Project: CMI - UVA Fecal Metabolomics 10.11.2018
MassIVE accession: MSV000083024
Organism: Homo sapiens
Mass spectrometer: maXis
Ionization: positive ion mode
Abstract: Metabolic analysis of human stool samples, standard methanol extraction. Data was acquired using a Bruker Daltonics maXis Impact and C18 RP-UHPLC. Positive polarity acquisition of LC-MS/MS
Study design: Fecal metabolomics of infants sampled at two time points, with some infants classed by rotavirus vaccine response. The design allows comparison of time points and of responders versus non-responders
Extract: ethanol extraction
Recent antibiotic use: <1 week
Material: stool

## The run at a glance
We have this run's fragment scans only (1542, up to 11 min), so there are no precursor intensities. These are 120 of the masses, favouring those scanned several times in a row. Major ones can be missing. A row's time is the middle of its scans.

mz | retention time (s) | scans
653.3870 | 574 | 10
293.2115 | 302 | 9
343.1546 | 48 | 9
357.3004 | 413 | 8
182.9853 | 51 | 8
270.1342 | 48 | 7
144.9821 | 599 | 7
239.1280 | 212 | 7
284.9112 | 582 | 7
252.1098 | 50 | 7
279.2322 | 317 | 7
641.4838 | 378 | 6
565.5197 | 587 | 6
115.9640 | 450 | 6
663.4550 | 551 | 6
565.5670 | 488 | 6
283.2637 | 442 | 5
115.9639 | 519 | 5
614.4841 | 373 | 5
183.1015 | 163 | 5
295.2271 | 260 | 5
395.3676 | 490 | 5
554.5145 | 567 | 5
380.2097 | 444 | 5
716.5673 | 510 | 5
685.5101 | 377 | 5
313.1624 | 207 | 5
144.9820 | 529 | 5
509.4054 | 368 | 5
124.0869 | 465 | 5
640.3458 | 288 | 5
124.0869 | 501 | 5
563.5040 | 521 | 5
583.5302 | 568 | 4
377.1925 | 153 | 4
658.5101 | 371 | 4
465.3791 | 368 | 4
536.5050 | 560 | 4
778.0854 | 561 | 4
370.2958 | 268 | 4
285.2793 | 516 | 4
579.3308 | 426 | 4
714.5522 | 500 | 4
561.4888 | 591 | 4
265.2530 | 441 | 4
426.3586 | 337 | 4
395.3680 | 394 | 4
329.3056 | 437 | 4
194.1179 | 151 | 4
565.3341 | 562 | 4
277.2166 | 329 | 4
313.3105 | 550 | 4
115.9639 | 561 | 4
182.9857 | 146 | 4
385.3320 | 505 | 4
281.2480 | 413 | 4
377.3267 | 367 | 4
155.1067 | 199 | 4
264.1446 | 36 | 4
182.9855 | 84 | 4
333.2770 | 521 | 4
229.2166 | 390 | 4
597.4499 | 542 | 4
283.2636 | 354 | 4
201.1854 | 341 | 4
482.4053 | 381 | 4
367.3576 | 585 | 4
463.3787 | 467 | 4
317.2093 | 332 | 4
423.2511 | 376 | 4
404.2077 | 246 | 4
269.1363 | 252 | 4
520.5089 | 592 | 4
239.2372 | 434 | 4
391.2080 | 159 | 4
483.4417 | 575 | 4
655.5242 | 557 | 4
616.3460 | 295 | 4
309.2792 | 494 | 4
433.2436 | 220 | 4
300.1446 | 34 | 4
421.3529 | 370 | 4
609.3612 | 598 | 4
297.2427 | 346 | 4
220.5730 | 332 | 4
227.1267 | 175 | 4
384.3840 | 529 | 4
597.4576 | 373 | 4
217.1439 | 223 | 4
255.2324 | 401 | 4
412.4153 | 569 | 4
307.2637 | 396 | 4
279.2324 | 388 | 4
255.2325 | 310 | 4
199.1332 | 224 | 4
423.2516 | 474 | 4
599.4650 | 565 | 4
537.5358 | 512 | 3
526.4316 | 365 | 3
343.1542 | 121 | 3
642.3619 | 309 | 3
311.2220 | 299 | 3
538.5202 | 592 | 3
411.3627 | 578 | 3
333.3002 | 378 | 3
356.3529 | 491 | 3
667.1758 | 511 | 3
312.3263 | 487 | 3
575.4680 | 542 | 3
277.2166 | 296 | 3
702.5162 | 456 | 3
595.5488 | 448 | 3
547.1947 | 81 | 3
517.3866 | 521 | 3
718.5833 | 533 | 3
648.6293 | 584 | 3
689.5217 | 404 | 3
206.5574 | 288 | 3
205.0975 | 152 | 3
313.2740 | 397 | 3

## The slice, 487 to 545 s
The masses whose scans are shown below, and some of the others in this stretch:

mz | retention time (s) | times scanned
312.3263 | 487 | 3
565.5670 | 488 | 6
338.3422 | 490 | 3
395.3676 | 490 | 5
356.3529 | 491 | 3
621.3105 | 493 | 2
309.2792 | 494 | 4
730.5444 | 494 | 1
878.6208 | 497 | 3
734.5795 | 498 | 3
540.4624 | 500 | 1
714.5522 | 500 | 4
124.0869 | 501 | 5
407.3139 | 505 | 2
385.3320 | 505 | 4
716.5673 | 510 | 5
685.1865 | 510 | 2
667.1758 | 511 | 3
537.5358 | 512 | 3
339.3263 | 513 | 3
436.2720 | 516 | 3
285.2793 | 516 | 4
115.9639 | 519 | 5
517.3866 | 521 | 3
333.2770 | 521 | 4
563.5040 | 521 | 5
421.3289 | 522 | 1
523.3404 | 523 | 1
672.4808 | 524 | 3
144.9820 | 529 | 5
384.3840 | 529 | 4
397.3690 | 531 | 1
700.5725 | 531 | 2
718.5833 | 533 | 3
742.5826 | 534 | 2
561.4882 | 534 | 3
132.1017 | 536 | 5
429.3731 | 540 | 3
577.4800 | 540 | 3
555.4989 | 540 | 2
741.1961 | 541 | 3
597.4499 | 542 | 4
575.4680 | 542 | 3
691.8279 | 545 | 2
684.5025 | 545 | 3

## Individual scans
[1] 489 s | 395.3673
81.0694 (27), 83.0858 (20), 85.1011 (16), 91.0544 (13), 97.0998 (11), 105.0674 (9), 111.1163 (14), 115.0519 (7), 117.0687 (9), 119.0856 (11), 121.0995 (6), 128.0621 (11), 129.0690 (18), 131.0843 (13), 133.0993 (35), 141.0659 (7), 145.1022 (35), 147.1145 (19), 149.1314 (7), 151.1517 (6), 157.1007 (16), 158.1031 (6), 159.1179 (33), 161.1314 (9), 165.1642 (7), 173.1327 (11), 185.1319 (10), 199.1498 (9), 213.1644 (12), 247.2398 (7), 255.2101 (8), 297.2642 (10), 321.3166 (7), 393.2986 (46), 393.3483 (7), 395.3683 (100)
Ion formula probably C29H47+.

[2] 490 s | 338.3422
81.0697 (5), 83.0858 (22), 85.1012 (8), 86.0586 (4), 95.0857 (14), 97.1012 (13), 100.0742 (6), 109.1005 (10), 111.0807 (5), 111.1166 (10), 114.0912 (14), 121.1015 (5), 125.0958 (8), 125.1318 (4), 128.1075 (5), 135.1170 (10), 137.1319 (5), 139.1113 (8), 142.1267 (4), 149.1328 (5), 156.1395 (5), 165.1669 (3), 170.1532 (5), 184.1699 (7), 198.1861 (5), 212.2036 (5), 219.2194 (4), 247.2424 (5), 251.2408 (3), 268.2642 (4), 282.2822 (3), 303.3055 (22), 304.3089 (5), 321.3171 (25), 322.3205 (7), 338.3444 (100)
Losses from the precursor: H2O + NH3 to 303.3055. By mass alone: 139.1113 C9H15O+, 135.1170 C10H15+, 125.0958 C8H13O+, 121.1015 C9H13+, 114.0912 C6H12NO+, 111.1166 C8H15+, 111.0807 C7H11O+, 97.1012 C7H13+, 95.0857 C7H11+, 85.1012 C6H13+, 83.0858 C6H11+, 81.0697 C6H9+. Formula: undetermined. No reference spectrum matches.

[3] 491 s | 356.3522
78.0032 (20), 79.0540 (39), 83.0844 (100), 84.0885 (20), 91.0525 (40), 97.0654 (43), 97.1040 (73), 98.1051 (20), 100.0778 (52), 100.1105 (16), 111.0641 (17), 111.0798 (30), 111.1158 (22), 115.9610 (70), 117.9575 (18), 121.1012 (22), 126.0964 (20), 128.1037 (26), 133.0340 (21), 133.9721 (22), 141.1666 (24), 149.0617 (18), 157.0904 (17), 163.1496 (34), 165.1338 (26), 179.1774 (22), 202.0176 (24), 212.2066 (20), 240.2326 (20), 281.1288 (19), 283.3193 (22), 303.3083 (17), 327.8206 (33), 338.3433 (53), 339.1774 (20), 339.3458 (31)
By mass alone: 121.1012 C9H13+, 79.0540 C6H7+. Formula: undetermined. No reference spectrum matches.

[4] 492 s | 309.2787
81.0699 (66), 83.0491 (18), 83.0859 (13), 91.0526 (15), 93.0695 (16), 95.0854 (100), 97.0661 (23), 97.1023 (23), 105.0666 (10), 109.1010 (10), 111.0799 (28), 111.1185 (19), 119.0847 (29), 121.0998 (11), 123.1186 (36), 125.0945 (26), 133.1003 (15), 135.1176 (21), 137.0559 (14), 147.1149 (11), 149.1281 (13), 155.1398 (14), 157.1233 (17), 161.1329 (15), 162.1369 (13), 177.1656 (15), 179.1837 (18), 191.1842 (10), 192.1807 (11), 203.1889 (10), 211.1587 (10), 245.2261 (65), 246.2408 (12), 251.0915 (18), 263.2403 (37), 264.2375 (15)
Probably FA 18:2 ethyl ester, C20H36O2, as [M+H]+. Confidence 0.74.
Assigned peaks:
  245.2261 = C18H29+
  161.1329 = C12H17+
  135.1176 = C10H15+
  133.1003 = C10H13+
  119.0847 = C9H11+
  111.0799 = C7H11O+
  109.1010 = C8H13+
  95.0854 = C7H11+
  93.0695 = C7H9+
  83.0859 = C6H11+
  83.0491 = C5H7O+
  81.0699 = C6H9+

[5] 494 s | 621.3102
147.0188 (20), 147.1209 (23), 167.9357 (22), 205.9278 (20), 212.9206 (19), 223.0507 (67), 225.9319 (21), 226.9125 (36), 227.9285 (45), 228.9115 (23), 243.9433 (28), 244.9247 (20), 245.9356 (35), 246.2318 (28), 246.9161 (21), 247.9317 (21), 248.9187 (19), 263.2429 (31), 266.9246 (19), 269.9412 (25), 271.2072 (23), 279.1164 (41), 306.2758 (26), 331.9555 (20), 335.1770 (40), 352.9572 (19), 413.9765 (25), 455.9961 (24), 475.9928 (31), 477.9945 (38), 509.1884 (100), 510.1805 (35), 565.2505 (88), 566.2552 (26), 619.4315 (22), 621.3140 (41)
Ion formula C33H51O7P2+; adduct and structure open. A better scan would help confirm this. Some main peaks are unassigned, so the spectrum may be mixed.

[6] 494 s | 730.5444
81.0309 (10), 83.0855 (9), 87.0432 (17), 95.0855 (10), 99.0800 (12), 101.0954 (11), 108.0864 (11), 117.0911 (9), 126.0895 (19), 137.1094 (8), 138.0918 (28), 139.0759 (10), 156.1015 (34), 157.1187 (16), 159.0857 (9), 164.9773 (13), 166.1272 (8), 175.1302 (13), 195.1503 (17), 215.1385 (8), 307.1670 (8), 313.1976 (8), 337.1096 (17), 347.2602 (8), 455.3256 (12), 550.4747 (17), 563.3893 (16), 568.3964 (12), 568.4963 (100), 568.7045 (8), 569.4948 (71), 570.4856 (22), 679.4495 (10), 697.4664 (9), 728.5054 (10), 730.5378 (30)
By mass alone: 156.1015 C8H14NO2+, 117.0911 C6H13O2+, 99.0800 C6H11O+, 95.0855 C7H11+, 83.0855 C6H11+. Formula: undetermined. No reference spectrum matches.

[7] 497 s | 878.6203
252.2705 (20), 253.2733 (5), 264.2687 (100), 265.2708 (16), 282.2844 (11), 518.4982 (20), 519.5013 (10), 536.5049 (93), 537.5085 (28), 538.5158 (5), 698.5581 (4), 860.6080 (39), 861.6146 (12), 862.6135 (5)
Tentatively the lipid Hex2Cer 34:1;O3 (C46H87NO14, [M+H]+). Confidence 0.88.
Assigned peaks:
  861.6146 = C46H87NO13+•
  860.6080 = C46H86NO13+
  698.5581 = C40H76NO8+
  536.5049 = C34H66NO3+
  264.2687 = C18H34N+

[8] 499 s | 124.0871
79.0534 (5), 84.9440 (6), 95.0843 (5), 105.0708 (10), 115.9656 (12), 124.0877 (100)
Ion formula probably C6H10N3+.

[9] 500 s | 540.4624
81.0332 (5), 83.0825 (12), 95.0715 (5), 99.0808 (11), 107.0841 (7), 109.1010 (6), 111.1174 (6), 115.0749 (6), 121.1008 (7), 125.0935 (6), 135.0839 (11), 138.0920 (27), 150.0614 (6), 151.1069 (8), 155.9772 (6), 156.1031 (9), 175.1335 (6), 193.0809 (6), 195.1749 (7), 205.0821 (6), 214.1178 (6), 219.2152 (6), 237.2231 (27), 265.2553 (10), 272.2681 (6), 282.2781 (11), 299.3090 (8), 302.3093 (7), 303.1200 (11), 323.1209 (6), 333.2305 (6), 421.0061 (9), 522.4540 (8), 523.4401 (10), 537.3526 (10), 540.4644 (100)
Ion formula probably C32H62NO5+.

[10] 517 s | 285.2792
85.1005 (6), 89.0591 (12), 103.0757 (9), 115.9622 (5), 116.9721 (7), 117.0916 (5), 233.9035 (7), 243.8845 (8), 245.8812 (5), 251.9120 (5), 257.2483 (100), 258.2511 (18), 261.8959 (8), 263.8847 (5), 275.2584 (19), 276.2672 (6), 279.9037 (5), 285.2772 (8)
Tentatively ethyl hexadecanoate, CCCCCCCCCCCCCCCC(=O)OCC or a related isomer (C18H36O2, [M+H]+). Confidence 0.56. Likely class: Fatty Acyls.
Assigned peaks:
  285.2772 = C18H37O2+ precursor
  257.2483 = C16H33O2+
  117.0916 = C6H13O2+
  103.0757 = C5H11O2+
  85.1005 = C6H13+

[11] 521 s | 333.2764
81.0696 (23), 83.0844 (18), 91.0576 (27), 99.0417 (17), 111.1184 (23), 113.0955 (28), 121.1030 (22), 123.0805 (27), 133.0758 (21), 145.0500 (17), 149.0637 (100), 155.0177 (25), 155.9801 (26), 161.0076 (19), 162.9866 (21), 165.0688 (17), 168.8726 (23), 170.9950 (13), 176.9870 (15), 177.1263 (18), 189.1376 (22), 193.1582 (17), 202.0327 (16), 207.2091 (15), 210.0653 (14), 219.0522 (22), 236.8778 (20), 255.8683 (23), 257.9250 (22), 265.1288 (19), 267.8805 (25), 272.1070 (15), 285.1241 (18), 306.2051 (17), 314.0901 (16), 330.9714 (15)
Ion formula C20H38NaO2+; adduct and structure open. Another ion of the same compound would help confirm this. Some main peaks are unassigned, so the spectrum may be mixed.

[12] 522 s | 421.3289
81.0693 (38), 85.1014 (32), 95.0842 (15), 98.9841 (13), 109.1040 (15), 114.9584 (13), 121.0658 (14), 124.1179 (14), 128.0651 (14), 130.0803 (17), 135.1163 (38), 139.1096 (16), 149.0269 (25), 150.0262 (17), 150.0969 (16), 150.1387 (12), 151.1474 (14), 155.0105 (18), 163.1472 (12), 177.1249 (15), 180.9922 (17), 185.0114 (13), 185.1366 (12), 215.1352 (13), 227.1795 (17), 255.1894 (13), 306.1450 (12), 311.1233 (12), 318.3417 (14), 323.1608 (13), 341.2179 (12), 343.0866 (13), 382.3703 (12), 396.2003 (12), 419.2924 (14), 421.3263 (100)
Ion formula probably C24H46NaO4+. Another ion of the same compound would help confirm this.

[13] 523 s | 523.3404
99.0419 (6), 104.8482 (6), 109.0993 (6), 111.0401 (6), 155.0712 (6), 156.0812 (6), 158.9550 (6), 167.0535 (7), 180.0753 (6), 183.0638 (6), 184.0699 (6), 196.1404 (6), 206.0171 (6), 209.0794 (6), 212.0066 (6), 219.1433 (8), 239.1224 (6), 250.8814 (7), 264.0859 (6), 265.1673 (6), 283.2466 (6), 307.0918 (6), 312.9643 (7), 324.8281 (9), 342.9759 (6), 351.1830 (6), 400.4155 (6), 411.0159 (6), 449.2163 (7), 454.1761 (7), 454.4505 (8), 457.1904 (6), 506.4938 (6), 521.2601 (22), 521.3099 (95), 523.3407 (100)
By mass alone: 156.0812 C11H10N+. Formula: undetermined. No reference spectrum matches.

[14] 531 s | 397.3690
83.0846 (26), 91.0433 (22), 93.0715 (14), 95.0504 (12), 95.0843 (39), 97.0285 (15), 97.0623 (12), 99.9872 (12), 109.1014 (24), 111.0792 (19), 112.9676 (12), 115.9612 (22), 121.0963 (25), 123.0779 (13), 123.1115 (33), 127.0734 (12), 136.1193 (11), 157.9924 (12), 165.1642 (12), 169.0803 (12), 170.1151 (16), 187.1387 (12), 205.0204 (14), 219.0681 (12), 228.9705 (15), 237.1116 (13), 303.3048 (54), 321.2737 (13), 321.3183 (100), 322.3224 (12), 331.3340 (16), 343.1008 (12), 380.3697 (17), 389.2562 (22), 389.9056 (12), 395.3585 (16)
By mass alone: 165.1642 C12H21+, 109.1014 C8H13+, 97.0285 C5H5O2+. Formula: undetermined. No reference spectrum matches.

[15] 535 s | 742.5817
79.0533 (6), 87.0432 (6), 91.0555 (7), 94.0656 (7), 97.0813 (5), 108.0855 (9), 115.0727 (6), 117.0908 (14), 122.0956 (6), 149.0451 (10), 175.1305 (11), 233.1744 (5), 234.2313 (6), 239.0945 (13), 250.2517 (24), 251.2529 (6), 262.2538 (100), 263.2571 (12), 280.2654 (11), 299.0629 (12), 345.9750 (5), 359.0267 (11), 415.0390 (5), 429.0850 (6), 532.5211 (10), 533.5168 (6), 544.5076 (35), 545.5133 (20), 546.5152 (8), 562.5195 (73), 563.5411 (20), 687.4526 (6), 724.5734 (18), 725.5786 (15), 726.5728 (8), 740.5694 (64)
Ion C42H80NO9+, likely [M+H]+ of C42H79NO9; structure open. Confidence 0.95. Likely class: Sphingolipids.
Assigned peaks:
  725.5786 = C42H79NO8+•
  724.5734 = C42H78NO8+
  563.5411 = C37H71O3+
  562.5195 = C36H68NO3+
  545.5133 = C33H69O5+
  544.5076 = C36H66NO2+
  262.2538 = C18H32N+
  239.0945 = C15H13NO2+•
  233.1744 = C12H25O4+
  149.0451 = C5H9O5+
  122.0956 = C8H12N+
  117.0908 = C6H13O2+
  94.0656 = C6H8N+
  87.0432 = C4H7O2+
  79.0533 = C6H7+

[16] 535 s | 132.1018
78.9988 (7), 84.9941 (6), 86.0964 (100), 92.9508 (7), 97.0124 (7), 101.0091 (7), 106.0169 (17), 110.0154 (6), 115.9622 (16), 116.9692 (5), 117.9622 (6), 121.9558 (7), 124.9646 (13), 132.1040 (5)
Ion C6H14NO2+, likely [M+H]+ of C6H13NO2; structure open. Confidence 0.95. Likely class: Carboxylic acids and derivatives.
Assigned peaks:
  86.0964 = C5H12N+
Chance of each structure for C6H13NO2 [M+H]+:
  Leucine, CC(C)CC(N)C(=O)O: 0.50
  Isoleucine, CCC(C)C(N)C(=O)O: 0.07
  other: 0.43

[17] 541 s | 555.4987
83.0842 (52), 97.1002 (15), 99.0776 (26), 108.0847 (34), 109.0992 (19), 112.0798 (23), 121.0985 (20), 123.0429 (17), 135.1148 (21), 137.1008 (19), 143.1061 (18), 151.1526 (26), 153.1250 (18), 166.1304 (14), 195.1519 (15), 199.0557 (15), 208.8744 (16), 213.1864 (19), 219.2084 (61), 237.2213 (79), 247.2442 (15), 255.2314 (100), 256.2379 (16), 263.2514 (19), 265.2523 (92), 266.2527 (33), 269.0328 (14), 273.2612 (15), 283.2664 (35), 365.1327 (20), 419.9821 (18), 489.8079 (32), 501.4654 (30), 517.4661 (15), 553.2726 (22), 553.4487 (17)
Ion formula probably C34H67O5+. Some main peaks are unassigned, so the spectrum may be mixed.

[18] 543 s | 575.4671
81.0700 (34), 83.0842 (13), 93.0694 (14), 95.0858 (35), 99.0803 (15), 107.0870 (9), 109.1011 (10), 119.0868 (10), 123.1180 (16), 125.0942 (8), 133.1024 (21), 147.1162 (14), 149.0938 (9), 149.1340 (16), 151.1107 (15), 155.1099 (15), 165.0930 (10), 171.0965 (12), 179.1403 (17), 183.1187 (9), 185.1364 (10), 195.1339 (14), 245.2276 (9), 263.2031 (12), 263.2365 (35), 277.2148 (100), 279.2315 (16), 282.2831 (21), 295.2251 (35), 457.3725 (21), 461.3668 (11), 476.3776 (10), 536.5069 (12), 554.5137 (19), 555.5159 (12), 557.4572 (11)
Ion formula probably C36H63O5+.

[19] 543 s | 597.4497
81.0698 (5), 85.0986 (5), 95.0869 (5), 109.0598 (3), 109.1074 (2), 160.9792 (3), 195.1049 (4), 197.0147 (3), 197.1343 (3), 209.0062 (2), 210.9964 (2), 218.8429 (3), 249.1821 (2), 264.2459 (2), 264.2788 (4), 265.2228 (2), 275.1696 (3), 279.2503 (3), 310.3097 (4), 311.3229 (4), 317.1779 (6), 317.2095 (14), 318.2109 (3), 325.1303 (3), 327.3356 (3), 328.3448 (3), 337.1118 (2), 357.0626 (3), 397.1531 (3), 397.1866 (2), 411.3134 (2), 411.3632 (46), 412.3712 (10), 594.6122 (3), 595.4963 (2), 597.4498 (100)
Ion formula probably C36H62NaO5+. Another ion of the same compound would help confirm this. Confidence 0.78.
Assigned peaks:
  597.4498 = C36H62NaO5+ precursor
  411.3632 = C29H47O+
  317.2095 = C18H30NaO3+
  249.1821 = C14H26NaO2+
  81.0698 = C6H9+

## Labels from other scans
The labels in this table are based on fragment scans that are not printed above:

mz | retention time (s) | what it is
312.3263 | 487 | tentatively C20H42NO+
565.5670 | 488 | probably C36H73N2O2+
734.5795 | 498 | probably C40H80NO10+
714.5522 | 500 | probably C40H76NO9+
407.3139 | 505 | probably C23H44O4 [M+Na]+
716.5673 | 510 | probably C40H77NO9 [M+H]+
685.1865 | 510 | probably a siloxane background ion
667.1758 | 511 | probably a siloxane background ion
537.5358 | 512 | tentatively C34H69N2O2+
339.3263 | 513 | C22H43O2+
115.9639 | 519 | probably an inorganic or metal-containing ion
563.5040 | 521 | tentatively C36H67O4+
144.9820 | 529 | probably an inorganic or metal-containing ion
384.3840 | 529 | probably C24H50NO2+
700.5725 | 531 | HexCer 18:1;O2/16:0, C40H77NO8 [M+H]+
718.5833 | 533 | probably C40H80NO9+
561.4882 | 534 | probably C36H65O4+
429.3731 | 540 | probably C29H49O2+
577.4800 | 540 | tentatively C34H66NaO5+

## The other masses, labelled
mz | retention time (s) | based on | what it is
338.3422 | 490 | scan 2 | unlabelled
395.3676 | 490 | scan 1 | tentatively C29H47+
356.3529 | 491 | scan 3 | unlabelled
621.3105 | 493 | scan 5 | probably C33H51O7P2+ (the spectrum may be mixed)
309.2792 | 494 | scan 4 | likely FA 18:2 ethyl ester, C20H36O2 [M+H]+
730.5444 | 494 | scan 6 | unlabelled
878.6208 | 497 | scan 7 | tentatively Hex2Cer 34:1;O3, C46H87NO14 [M+H]+
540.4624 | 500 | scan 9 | tentatively C32H62NO5+
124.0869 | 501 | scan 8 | tentatively C6H10N3+
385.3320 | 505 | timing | probably [M+H]+ of the molecule that gives 407.3139 (C23H44O4)
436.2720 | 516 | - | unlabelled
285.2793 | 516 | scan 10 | tentatively ethyl hexadecanoate or an isomer, C18H36O2 [M+H]+
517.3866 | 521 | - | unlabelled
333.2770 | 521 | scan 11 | probably C20H38NaO2+ (the spectrum may be mixed)
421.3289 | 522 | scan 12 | tentatively C24H46NaO4+
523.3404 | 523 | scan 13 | unlabelled
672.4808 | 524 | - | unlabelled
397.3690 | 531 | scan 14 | unlabelled
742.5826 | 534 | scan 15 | probably C42H79NO9 [M+H]+
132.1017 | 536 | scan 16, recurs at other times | probably C6H13NO2 [M+H]+ (perhaps background, or a peak's tail)
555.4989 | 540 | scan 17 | tentatively C34H67O5+ (the spectrum may be mixed)
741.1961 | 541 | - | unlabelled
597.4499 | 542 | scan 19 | tentatively C36H62NaO5+
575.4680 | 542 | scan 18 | tentatively C36H63O5+
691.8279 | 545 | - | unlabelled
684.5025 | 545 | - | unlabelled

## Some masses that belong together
- At 505 s, 2 masses probably come from one molecule, C23H44O4: 407.3139 [M+Na]+ and 385.3320 [M+H]+.